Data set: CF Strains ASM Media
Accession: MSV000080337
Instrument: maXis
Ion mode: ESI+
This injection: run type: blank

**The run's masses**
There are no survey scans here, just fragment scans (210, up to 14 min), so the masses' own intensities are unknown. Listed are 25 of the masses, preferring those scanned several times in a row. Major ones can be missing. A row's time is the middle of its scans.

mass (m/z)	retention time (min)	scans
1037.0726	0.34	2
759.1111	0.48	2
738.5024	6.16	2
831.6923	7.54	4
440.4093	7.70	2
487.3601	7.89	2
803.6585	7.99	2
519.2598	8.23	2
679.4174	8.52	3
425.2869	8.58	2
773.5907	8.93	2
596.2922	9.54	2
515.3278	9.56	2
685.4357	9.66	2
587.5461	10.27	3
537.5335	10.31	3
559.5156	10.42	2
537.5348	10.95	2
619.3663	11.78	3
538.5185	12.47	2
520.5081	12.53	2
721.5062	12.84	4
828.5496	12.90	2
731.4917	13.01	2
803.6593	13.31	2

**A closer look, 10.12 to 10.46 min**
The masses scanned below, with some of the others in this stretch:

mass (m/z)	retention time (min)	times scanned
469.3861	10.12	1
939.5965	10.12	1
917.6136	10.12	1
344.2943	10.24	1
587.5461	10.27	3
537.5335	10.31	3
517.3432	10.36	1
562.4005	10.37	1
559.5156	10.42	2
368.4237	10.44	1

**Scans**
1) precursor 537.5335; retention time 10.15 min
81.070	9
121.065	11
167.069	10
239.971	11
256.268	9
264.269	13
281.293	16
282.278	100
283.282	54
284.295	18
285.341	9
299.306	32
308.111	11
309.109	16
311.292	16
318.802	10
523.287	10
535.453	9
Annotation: Tentative composition C34H69N2O2+.
Possible structures for C34H68N2O2 [M+H]+ (probability):
  N-[2-(hexadecanoylamino)ethyl]hexadecanamide, CCCCCCCCCCCCCCCC(=O)NCCNC(=O)CCCCCCCCCCCCCCC: 0.20
  other: 0.80
Peaks:
  81.070 C6H9+
  121.065 C8H9O+
  264.269 C18H34N+
  281.293 C18H37N2+
  282.278 C18H36NO+
  284.295 C18H38NO+
  299.306 C18H39N2O+
  311.292 C20H39O2+

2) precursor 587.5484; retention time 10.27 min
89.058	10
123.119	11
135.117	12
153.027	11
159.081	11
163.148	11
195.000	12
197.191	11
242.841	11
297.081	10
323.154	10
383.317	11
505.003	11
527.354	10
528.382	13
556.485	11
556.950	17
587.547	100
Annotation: Ion formula C36H72N2NaO2+; adduct and structure open. Another ion of the same compound would help confirm this.

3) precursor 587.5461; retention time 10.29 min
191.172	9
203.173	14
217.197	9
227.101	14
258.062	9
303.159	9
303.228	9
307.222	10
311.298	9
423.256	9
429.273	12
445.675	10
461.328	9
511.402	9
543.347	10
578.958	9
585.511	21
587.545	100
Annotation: Ion formula C36H72N2NaO2+; adduct and structure open. Another ion of the same compound would help confirm this.

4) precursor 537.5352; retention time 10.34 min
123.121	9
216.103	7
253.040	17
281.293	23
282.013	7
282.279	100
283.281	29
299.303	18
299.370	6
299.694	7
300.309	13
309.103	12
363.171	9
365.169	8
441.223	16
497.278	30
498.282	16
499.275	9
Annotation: Tentative composition C34H69N2O2+.
Possible structures for C34H68N2O2 [M+H]+ (probability):
  N-[2-(hexadecanoylamino)ethyl]hexadecanamide, CCCCCCCCCCCCCCCC(=O)NCCNC(=O)CCCCCCCCCCCCCCC: 0.29
  2-hexyl-N-[2-(2-hexyldecanoylamino)ethyl]decanamide, CCCCCCCCC(CCCCCC)C(=O)NCCNC(=O)C(CCCCCC)CCCCCCCC: 0.05
  other: 0.66
Peaks:
  281.293 C18H37N2+
  282.279 C18H36NO+
  299.303 C18H39N2O+

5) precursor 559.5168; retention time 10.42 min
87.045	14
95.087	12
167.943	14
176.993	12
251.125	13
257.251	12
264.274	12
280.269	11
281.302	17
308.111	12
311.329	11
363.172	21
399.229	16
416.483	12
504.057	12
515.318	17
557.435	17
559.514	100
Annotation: Tentative composition C34H68N2NaO2+. Another ion of the same compound would help confirm this.

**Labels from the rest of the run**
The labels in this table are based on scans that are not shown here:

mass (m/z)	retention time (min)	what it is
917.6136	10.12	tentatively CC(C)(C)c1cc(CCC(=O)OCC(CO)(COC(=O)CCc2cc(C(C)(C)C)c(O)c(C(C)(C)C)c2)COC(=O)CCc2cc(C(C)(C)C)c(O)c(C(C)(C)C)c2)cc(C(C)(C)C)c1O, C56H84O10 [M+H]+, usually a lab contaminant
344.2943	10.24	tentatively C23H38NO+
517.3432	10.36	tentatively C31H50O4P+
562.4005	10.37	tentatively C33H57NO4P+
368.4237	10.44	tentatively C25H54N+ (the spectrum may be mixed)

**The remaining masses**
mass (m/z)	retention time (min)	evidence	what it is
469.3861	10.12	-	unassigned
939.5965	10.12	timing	probably [M+Na]+ of the molecule that gives 917.6136 (C56H84O10), usually a lab contaminant
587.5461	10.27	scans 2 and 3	probably C36H72N2NaO2+
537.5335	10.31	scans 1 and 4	tentatively C34H69N2O2+
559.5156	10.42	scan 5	tentatively C34H68N2NaO2+

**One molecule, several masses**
- At 10.12 min, 2 masses probably come from one molecule, tentatively CC(C)(C)c1cc(CCC(=O)OCC(CO)(COC(=O)CCc2cc(C(C)(C)C)c(O)c(C(C)(C)C)c2)COC(=O)CCc2cc(C(C)(C)C)c(O)c(C(C)(C)C)c2)cc(C(C)(C)C)c1O (C56H84O10), usually a lab contaminant: 917.6136 [M+H]+ and 939.5965 [M+Na]+.